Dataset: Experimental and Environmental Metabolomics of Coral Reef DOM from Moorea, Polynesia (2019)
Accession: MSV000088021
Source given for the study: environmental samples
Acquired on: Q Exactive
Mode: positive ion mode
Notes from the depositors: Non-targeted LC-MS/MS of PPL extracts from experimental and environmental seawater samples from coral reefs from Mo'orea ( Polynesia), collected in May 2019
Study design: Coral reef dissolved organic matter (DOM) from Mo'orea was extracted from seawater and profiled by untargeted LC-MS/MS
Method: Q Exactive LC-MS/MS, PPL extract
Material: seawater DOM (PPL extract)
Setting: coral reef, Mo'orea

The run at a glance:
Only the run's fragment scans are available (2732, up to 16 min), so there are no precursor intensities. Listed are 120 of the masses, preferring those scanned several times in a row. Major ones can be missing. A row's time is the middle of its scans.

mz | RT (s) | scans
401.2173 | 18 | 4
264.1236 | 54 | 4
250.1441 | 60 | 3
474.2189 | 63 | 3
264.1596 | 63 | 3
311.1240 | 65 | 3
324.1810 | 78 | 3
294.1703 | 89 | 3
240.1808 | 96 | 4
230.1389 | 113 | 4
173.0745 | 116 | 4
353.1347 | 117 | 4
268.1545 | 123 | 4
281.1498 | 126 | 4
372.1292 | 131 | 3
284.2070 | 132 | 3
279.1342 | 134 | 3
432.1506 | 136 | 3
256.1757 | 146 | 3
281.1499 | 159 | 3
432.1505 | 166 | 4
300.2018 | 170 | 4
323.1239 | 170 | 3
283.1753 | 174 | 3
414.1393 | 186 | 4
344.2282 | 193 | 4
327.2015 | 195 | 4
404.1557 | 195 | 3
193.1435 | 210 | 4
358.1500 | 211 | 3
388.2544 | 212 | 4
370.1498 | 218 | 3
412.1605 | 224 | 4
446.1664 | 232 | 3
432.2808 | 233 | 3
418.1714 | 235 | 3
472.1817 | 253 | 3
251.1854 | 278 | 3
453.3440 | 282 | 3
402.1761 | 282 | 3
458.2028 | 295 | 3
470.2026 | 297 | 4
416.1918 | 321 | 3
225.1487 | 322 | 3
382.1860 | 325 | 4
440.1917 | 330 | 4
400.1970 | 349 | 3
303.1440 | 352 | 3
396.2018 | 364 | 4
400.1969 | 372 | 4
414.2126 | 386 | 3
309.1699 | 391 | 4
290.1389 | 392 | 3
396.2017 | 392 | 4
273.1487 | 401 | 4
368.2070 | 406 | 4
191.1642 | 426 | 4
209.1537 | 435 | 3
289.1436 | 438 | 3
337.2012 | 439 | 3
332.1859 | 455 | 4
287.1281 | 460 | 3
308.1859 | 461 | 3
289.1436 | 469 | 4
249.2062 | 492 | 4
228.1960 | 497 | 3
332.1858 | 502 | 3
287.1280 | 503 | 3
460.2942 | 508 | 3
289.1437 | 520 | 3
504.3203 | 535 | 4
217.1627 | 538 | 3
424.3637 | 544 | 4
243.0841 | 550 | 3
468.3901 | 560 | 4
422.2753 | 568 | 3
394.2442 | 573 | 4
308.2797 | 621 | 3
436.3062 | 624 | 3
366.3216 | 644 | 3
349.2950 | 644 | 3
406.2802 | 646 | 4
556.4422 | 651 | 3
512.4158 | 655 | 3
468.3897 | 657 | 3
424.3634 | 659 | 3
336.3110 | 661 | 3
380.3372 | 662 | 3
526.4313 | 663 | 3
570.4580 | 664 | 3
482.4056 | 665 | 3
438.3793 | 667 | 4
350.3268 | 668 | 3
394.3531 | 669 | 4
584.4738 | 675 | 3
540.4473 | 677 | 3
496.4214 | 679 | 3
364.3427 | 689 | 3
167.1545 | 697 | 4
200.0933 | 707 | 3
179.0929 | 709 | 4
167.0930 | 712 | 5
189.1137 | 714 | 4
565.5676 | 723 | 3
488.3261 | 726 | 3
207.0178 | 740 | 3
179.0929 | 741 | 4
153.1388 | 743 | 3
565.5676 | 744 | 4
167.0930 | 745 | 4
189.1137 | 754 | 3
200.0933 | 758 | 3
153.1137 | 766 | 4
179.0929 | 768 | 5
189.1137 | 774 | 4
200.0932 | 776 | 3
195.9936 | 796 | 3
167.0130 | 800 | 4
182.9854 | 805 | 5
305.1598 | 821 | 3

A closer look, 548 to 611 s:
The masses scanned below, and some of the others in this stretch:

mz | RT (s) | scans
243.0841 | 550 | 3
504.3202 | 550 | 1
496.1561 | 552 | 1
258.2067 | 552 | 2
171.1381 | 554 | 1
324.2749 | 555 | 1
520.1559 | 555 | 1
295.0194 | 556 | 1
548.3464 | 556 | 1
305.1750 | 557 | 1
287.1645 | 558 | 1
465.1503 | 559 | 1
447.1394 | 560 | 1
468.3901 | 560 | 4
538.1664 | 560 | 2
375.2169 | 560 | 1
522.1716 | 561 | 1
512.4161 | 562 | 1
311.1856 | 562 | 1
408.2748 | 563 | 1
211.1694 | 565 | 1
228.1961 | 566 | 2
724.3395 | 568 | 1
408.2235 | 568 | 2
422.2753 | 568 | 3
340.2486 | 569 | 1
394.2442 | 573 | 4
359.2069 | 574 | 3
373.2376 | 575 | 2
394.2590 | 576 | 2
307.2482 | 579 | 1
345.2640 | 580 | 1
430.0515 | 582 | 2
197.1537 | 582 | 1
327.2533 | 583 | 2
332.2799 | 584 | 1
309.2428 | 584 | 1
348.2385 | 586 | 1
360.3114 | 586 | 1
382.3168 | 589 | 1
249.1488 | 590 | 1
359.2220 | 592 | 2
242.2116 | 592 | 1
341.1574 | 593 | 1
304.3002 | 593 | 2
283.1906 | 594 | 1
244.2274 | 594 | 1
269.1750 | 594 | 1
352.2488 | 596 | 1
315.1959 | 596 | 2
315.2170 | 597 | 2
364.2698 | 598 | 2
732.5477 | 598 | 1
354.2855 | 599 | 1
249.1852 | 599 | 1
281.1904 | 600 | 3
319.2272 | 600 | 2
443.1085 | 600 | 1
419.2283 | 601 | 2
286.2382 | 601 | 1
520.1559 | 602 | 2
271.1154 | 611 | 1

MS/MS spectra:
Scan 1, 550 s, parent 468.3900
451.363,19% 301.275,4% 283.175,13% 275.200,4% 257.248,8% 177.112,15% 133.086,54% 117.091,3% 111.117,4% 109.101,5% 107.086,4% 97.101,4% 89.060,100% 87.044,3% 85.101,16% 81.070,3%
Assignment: Likely formula C24H50O7 ([M+NH4]+, ion C24H54NO7+). (p = 0.80). Likely class: Organooxygen compounds.
Annotated peaks: 451.363: C24H51O7+ | 283.175: C12H27O7+ | 257.248: C16H33O2+ | 109.101: C8H13+ | 97.101: C7H13+ | 85.101: C6H13+
Candidates for C24H50O7 [M+NH4]+, with the chance of each: 38% Hexaethylene glycol monododecyl ether, CCCCCCCCCCCCOCCOCCOCCOCCOCCOCCO | 5% CCCCCCCCCCC(C)OCCOCCOCCOCCOCCOCCO (in silico) | 57% not listed

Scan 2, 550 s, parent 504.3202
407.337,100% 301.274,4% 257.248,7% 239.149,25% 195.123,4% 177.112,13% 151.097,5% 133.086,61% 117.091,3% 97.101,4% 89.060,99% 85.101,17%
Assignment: [M+NH4]+ of C22H46O9S; probably C12-alkyl-5-ethoxy-sulfate, CCCCCCCCCCCCOCCOCCOCCOCCOCCOS(=O)(=O)O or a near isomer. (p = 0.74).
Annotated peaks: 407.337: C22H47O6+ | 257.248: C16H33O2+ | 239.149: C10H23O6+ | 177.112: C8H17O4+ | 151.097: C6H15O4+ | 133.086: C6H13O3+ | 97.101: C7H13+ | 89.060: C4H9O2+ | 85.101: C6H13+

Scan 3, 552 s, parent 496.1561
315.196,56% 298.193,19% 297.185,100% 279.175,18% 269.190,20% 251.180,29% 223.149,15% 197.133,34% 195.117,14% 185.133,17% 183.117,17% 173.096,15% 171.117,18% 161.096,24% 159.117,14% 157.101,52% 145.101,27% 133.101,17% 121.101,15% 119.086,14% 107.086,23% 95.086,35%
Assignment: Low-mass fragments fit 171.117 C13H15+, 159.117 C12H15+, 157.101 C12H13+, 145.101 C11H13+, 133.101 C10H13+, 121.101 C9H13+, 119.086 C9H11+, 107.086 C8H11+, 95.086 C7H11+.

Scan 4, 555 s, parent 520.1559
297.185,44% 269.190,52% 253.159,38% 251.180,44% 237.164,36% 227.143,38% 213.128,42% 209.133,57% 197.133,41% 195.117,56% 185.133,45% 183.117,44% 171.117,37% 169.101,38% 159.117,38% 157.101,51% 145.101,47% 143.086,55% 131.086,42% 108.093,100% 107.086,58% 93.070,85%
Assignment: Low-mass fragments fit 171.117 C13H15+, 169.101 C13H13+, 159.117 C12H15+, 157.101 C12H13+, 145.101 C11H13+, 143.086 C11H11+, 131.086 C10H11+, 107.086 C8H11+, 93.070 C7H9+.

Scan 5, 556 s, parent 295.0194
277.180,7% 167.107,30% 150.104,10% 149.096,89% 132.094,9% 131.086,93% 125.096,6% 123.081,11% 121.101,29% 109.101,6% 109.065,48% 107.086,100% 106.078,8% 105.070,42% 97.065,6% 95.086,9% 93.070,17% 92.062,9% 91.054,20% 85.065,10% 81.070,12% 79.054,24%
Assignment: Low-mass fragments fit 93.070 C7H9+, 91.054 C7H7+, 85.065 C5H9O+, 81.070 C6H9+, 79.054 C6H7+.

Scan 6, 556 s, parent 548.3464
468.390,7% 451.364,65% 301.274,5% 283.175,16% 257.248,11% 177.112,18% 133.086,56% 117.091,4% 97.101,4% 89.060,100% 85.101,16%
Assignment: Tentatively CCCCCCCCCCCCOCCOCCOCCOCCOCCOCCOS(=O)(=O)O or a related isomer (C24H50O10S, [M+NH4]+). (p = 0.70).
Annotated peaks: 451.364: C24H51O7+ | 301.274: C18H37O3+ | 283.175: C12H27O7+ | 257.248: C16H33O2+ | 177.112: C8H17O4+ | 133.086: C6H13O3+ | 97.101: C7H13+ | 89.060: C4H9O2+ | 85.101: C6H13+

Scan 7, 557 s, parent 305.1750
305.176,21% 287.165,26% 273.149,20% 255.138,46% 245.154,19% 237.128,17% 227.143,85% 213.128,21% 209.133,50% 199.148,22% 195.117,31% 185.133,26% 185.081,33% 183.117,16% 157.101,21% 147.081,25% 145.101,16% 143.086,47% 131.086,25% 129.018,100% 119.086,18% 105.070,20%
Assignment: Ion formula C18H25O4+; adduct and structure open. This scan alone may not settle the call. (p = 0.98).
Annotated peaks: 305.176: precursor | 287.165: C18H23O3+ | 273.149: C17H21O3+ | 255.138: C17H19O2+ | 245.154: C16H21O2+ | 237.128: C17H17O+ | 227.143: C16H19O+ | 213.128: C15H17O+ | 209.133: C16H17+ | 199.148: C15H19+ | 195.117: C15H15+ | 185.133: C14H17+ | 185.081: C9H13O4+ | 183.117: C14H15+ | 157.101: C12H13+ | 147.081: C10H11O+ | 145.101: C11H13+ | 143.086: C11H11+ | 131.086: C10H11+ | 129.018: C5H5O4+ | 119.086: C9H11+ | 105.070: C8H9+

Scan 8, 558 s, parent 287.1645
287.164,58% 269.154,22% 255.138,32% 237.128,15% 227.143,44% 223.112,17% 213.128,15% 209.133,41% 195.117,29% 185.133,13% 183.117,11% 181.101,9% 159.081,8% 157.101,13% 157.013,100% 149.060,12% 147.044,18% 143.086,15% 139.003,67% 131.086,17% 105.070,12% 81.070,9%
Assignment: Ion formula C18H23O3+; adduct and structure open. (p = 0.99).
Annotated peaks: 287.164: precursor | 269.154: C18H21O2+ | 255.138: C17H19O2+ | 237.128: C17H17O+ | 227.143: C16H19O+ | 223.112: C16H15O+ | 213.128: C15H17O+ | 209.133: C16H17+ | 195.117: C15H15+ | 185.133: C14H17+ | 183.117: C14H15+ | 181.101: C14H13+ | 159.081: C11H11O+ | 157.101: C12H13+ | 149.060: C9H9O2+ | 147.044: C9H7O2+ | 143.086: C11H11+ | 131.086: C10H11+ | 105.070: C8H9+ | 81.070: C6H9+

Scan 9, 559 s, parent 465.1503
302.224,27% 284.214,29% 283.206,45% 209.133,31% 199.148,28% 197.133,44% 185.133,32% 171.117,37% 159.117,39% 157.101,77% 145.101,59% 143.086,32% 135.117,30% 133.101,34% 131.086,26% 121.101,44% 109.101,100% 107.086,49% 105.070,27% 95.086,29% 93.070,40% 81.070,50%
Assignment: Low-mass fragments fit 171.117 C13H15+, 159.117 C12H15+, 157.101 C12H13+, 145.101 C11H13+, 143.086 C11H11+, 135.117 C10H15+, 133.101 C10H13+, 131.086 C10H11+, 121.101 C9H13+, 109.101 C8H13+, 107.086 C8H11+, 105.070 C8H9+, 95.086 C7H11+, 93.070 C7H9+, 81.070 C6H9+.

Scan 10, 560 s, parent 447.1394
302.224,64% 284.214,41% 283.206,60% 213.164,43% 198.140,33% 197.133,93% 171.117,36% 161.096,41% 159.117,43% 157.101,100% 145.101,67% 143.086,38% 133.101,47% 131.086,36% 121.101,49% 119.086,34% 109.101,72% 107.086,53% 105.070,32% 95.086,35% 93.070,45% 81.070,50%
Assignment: Tentative formulas, best first: C21H28BrN4O2+, score 0.43. Low-mass fragments fit 171.117 C13H15+, 159.117 C12H15+, 157.101 C12H13+, 145.101 C11H13+, 143.086 C11H11+, 133.101 C10H13+, 131.086 C10H11+, 121.101 C9H13+, 119.086 C9H11+, 109.101 C8H13+, 107.086 C8H11+, 105.070 C8H9+, 95.086 C7H11+, 93.070 C7H9+, 81.070 C6H9+.

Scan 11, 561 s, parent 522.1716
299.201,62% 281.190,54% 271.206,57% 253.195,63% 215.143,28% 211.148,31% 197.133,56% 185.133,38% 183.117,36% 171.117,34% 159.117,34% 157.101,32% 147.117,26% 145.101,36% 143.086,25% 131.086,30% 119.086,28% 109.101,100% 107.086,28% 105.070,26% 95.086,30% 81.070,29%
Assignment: Tentative formulas, best first: C25H33NO7PS+, score 0.08. Low-mass fragments fit 171.117 C13H15+, 159.117 C12H15+, 157.101 C12H13+, 147.117 C11H15+, 145.101 C11H13+, 143.086 C11H11+, 131.086 C10H11+, 119.086 C9H11+, 109.101 C8H13+, 107.086 C8H11+, 105.070 C8H9+, 95.086 C7H11+, 81.070 C6H9+.

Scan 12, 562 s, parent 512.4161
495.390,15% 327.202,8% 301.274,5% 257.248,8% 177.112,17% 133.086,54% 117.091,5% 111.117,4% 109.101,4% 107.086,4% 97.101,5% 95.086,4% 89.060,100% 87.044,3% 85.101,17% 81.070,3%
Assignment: Tentatively Dodecylheptaglycol, CCCCCCCCCCCCOCCOCCOCCOCCOCCOCCOCCO or a related isomer (C26H54O8, [M+NH4]+). (p = 0.69).
Annotated peaks: 495.390: C26H55O8+ | 327.202: C14H31O8+ | 257.248: C16H33O2+ | 177.112: C8H17O4+ | 133.086: C6H13O3+ | 117.091: C6H13O2+ | 109.101: C8H13+ | 97.101: C7H13+ | 89.060: C4H9O2+ | 85.101: C6H13+

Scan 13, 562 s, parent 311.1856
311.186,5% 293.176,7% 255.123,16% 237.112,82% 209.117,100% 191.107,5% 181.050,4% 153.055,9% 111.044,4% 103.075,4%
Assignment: Likely formula C17H26O5 ([M+H]+, ion C17H27O5+). (p = 0.83).
Annotated peaks: 311.186: precursor | 293.176: C17H25O4+ | 255.123: C13H19O5+ | 237.112: C13H17O4+ | 209.117: C12H17O3+ | 191.107: C12H15O2+ | 181.050: C9H9O4+ | 153.055: C8H9O3+ | 111.044: C6H7O2+ | 103.075: C5H11O2+

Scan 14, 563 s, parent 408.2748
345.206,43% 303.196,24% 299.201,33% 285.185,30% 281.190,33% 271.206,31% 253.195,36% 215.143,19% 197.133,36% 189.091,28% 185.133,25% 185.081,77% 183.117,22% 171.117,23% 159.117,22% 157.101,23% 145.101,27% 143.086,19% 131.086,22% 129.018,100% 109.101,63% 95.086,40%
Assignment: Likely formula C23H34O5 ([M+NH4]+, ion C23H38NO5+). (p = 0.87).
Annotated peaks: 345.206: C21H29O4+ | 303.196: C19H27O3+ | 299.201: C20H27O2+ | 281.190: C20H25O+ | 271.206: C19H27O+ | 215.143: C15H19O+ | 197.133: C15H17+ | 189.091: C12H13O2+ | 185.133: C14H17+ | 185.081: C9H13O4+ | 183.117: C14H15+ | 171.117: C13H15+ | 159.117: C12H15+ | 157.101: C12H13+ | 145.101: C11H13+ | 143.086: C11H11+ | 131.086: C10H11+ | 129.018: C5H5O4+ | 109.101: C8H13+ | 95.086: C7H11+

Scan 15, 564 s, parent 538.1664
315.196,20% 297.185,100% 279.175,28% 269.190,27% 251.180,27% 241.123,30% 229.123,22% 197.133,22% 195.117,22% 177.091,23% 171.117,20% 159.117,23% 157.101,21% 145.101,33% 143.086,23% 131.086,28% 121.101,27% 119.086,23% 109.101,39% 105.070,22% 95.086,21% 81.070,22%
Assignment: Low-mass fragments fit 171.117 C13H15+, 159.117 C12H15+, 157.101 C12H13+, 145.101 C11H13+, 143.086 C11H11+, 131.086 C10H11+, 121.101 C9H13+, 119.086 C9H11+, 109.101 C8H13+, 105.070 C8H9+, 95.086 C7H11+, 81.070 C6H9+.

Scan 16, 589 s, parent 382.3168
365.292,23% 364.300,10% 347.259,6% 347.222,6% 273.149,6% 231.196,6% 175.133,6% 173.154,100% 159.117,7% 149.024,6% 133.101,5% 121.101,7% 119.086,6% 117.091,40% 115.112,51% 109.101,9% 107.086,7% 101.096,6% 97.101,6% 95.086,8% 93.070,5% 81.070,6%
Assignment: Likely formula C19H40O6 ([M+NH4]+, ion C19H44NO6+). (p = 0.97). Likely class: Organooxygen compounds.
Annotated peaks: 175.133: C9H19O3+ | 173.154: C10H21O2+ | 159.117: C12H15+ | 133.101: C10H13+ | 121.101: C9H13+ | 119.086: C9H11+ | 117.091: C6H13O2+ | 115.112: C7H15O+ | 109.101: C8H13+ | 107.086: C8H11+ | 101.096: C6H13O+ | 97.101: C7H13+ | 95.086: C7H11+ | 93.070: C7H9+ | 81.070: C6H9+

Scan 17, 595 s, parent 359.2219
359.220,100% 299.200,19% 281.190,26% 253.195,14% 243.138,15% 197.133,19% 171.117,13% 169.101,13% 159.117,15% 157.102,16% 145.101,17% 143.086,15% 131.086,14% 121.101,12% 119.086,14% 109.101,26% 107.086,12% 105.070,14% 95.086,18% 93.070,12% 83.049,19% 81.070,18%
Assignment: Ion formula C22H31O4+; adduct and structure open. (p = 1.00).
Annotated peaks: 359.220: precursor | 299.200: C20H27O2+ | 281.190: C20H25O+ | 253.195: C19H25+ | 243.138: C16H19O2+ | 197.133: C15H17+ | 171.117: C13H15+ | 169.101: C13H13+ | 159.117: C12H15+ | 157.102: C12H13+ | 145.101: C11H13+ | 143.086: C11H11+ | 131.086: C10H11+ | 121.101: C9H13+ | 119.086: C9H11+ | 109.101: C8H13+ | 107.086: C8H11+ | 105.070: C8H9+ | 95.086: C7H11+ | 93.070: C7H9+ | 83.049: C5H7O+ | 81.070: C6H9+

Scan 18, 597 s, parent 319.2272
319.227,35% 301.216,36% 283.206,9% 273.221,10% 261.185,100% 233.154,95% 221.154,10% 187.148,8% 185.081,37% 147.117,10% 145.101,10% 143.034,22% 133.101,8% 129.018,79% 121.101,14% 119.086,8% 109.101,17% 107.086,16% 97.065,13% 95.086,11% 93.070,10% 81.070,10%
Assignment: Ion formula C20H31O3+; adduct and structure open. (p = 1.00).
Annotated peaks: 319.227: precursor | 301.216: C20H29O2+ | 283.206: C20H27O+ | 273.221: C19H29O+ | 261.185: C17H25O2+ | 233.154: C15H21O2+ | 221.154: C14H21O2+ | 187.148: C14H19+ | 147.117: C11H15+ | 145.101: C11H13+ | 133.101: C10H13+ | 121.101: C9H13+ | 119.086: C9H11+ | 109.101: C8H13+ | 107.086: C8H11+ | 97.065: C6H9O+ | 95.086: C7H11+ | 93.070: C7H9+ | 81.070: C6H9+

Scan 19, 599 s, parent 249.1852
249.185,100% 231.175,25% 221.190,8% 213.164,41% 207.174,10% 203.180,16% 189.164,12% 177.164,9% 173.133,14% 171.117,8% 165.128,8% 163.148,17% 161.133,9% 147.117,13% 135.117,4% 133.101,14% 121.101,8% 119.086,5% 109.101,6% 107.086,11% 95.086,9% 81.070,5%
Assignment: Ion formula C16H25O2+; adduct and structure open. (p = 1.00).
Annotated peaks: 249.185: precursor | 231.175: C16H23O+ | 221.190: C15H25O+ | 213.164: C16H21+ | 207.174: C14H23O+ | 203.180: C15H23+ | 189.164: C14H21+ | 177.164: C13H21+ | 173.133: C13H17+ | 171.117: C13H15+ | 165.128: C11H17O+ | 163.148: C12H19+ | 161.133: C12H17+ | 147.117: C11H15+ | 135.117: C10H15+ | 133.101: C10H13+ | 121.101: C9H13+ | 119.086: C9H11+ | 109.101: C8H13+ | 107.086: C8H11+ | 95.086: C7H11+ | 81.070: C6H9+

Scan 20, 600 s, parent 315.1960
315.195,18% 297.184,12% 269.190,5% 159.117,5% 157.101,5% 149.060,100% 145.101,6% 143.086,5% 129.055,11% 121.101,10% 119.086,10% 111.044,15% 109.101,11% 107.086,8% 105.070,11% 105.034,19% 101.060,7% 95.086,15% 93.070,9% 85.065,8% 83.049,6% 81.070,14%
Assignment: Ion formula C20H27O3+; adduct and structure open. (p = 1.00).
Annotated peaks: 315.195: precursor | 269.190: C19H25O+ | 159.117: C12H15+ | 157.101: C12H13+ | 149.060: C9H9O2+ | 145.101: C11H13+ | 143.086: C11H11+ | 129.055: C6H9O3+ | 121.101: C9H13+ | 119.086: C9H11+ | 111.044: C6H7O2+ | 109.101: C8H13+ | 107.086: C8H11+ | 105.070: C8H9+ | 105.034: C7H5O+ | 101.060: C5H9O2+ | 95.086: C7H11+ | 93.070: C7H9+ | 85.065: C5H9O+ | 83.049: C5H7O+ | 81.070: C6H9+

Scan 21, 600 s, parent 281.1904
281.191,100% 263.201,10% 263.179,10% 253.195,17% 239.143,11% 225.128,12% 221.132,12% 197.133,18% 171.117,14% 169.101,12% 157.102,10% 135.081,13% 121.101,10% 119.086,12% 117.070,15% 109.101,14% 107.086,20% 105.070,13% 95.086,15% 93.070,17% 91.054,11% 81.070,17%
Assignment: Ion formula C20H25O+; adduct and structure open. (p = 1.00).
Annotated peaks: 281.191: precursor | 253.195: C19H25+ | 239.143: C17H19O+ | 225.128: C16H17O+ | 221.132: C17H17+ | 197.133: C15H17+ | 171.117: C13H15+ | 169.101: C13H13+ | 157.102: C12H13+ | 135.081: C9H11O+ | 121.101: C9H13+ | 119.086: C9H11+ | 117.070: C9H9+ | 109.101: C8H13+ | 107.086: C8H11+ | 105.070: C8H9+ | 95.086: C7H11+ | 93.070: C7H9+ | 91.054: C7H7+ | 81.070: C6H9+

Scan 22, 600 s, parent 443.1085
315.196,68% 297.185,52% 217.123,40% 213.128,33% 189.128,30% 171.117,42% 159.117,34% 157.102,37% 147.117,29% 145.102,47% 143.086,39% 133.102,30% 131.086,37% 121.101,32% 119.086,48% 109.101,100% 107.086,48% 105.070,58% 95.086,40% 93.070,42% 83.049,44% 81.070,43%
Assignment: Low-mass fragments fit 171.117 C13H15+, 159.117 C12H15+, 157.102 C12H13+, 147.117 C11H15+, 145.102 C11H13+, 143.086 C11H11+, 133.102 C10H13+, 131.086 C10H11+, 121.101 C9H13+, 119.086 C9H11+, 109.101 C8H13+, 107.086 C8H11+, 105.070 C8H9+, 95.086 C7H11+, 93.070 C7H9+, 83.049 C5H7O+, 81.070 C6H9+.

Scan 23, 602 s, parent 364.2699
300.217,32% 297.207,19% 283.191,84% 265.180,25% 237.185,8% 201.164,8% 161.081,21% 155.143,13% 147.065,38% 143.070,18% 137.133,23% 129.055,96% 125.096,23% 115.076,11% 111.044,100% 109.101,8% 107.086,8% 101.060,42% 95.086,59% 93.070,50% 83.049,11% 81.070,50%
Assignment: Ion formula C18H38NO6+; adduct and structure open. (p = 0.98).
Annotated peaks: 300.217: C16H30NO4+ | 297.207: C17H29O4+ | 283.191: C16H27O4+ | 265.180: C16H25O3+ | 237.185: C15H25O2+ | 201.164: C15H21+ | 161.081: C7H13O4+ | 155.143: C10H19O+ | 147.065: C6H11O4+ | 143.070: C7H11O3+ | 137.133: C10H17+ | 129.055: C6H9O3+ | 125.096: C8H13O+ | 115.076: C6H11O2+ | 111.044: C6H7O2+ | 109.101: C8H13+ | 107.086: C8H11+ | 101.060: C5H9O2+ | 95.086: C7H11+ | 93.070: C7H9+ | 83.049: C5H7O+ | 81.070: C6H9+

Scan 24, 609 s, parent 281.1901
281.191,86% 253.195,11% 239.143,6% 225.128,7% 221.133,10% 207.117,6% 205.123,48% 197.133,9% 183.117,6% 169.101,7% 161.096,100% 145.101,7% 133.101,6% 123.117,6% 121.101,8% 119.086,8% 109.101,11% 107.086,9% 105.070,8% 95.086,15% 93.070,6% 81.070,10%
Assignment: Ion formula C20H25O+; adduct and structure open. (p = 0.97).
Annotated peaks: 281.191: precursor | 253.195: C19H25+ | 239.143: C17H19O+ | 225.128: C16H17O+ | 221.133: C17H17+ | 207.117: C16H15+ | 197.133: C15H17+ | 183.117: C14H15+ | 169.101: C13H13+ | 161.096: C11H13O+ | 145.101: C11H13+ | 133.101: C10H13+ | 123.117: C9H15+ | 121.101: C9H13+ | 119.086: C9H11+ | 109.101: C8H13+ | 107.086: C8H11+ | 105.070: C8H9+ | 95.086: C7H11+ | 93.070: C7H9+ | 81.070: C6H9+

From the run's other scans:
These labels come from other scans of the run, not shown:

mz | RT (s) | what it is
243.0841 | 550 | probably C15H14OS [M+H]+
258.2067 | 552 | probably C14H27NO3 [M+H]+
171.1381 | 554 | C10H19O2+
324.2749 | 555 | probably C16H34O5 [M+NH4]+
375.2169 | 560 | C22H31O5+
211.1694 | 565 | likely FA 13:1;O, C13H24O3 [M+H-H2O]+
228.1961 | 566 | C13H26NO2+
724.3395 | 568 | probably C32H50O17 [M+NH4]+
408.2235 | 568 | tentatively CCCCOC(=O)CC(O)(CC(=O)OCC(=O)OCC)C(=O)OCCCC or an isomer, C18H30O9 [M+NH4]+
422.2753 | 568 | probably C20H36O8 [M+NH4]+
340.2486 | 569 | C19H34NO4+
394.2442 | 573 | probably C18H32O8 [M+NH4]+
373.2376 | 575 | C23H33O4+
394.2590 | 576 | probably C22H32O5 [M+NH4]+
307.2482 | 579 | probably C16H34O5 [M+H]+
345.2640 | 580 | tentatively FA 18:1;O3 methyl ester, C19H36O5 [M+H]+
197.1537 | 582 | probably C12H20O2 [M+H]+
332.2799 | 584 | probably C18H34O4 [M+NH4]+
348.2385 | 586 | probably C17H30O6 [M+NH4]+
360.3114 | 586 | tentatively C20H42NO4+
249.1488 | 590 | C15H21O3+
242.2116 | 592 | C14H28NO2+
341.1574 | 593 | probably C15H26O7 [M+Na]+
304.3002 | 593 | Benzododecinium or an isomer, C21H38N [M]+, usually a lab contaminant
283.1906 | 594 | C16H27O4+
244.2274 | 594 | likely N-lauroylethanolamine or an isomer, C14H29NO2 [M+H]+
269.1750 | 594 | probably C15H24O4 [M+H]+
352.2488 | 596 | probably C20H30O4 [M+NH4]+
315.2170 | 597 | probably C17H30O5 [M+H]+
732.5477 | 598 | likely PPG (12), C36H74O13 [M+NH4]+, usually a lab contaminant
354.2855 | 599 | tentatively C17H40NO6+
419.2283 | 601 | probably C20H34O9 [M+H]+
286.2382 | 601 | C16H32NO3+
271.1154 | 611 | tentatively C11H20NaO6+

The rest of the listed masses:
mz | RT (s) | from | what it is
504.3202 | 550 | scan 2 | likely C12-alkyl-5-ethoxy-sulfate or an isomer, C22H46O9S [M+NH4]+, usually a lab contaminant
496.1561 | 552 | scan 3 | no label
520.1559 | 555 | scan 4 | no label
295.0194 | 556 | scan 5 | no label
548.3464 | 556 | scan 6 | tentatively CCCCCCCCCCCCOCCOCCOCCOCCOCCOCCOS(=O)(=O)O or an isomer, C24H50O10S [M+NH4]+, usually a lab contaminant
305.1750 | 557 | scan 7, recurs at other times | probably C18H25O4+ (perhaps background, or a peak's tail)
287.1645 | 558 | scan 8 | C18H23O3+
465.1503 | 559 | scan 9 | no label
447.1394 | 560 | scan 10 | no label
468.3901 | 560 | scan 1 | probably C24H50O7 [M+NH4]+
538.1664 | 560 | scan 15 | no label
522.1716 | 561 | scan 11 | no label
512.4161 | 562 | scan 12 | tentatively Dodecylheptaglycol or an isomer, C26H54O8 [M+NH4]+, usually a lab contaminant
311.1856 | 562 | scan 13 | probably C17H26O5 [M+H]+
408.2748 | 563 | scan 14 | probably C23H34O5 [M+NH4]+
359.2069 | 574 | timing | probably [M+H-H2O]+ of the molecule that gives 394.2442 (C18H32O8)
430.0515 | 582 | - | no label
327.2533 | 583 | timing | probably [M+H-H2O]+ of the molecule that gives 345.2640 (tentatively FA 18:1;O3 methyl ester)
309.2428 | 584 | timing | probably [M+H-2H2O]+ of the molecule that gives 345.2640 (tentatively FA 18:1;O3 methyl ester)
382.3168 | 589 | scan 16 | probably C19H40O6 [M+NH4]+
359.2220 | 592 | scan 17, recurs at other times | C22H31O4+ (perhaps background, or a peak's tail)
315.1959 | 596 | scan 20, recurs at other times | C20H27O3+ (perhaps background, or a peak's tail)
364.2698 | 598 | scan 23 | C18H38NO6+
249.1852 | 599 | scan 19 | C16H25O2+
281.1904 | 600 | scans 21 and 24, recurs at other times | C20H25O+ (perhaps background, or a peak's tail)
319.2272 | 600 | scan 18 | C20H31O3+
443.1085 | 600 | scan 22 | no label
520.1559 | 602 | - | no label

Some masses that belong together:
- At 573 s, 2 masses probably come from one molecule, C18H32O8: 394.2442 [M+NH4]+ and 359.2069 [M+H-H2O]+.
- At 580 s, 3 masses probably come from one molecule, tentatively FA 18:1;O3 methyl ester (C19H36O5): 345.2640 [M+H]+, 327.2533 [M+H-H2O]+ and 309.2428 [M+H-2H2O]+.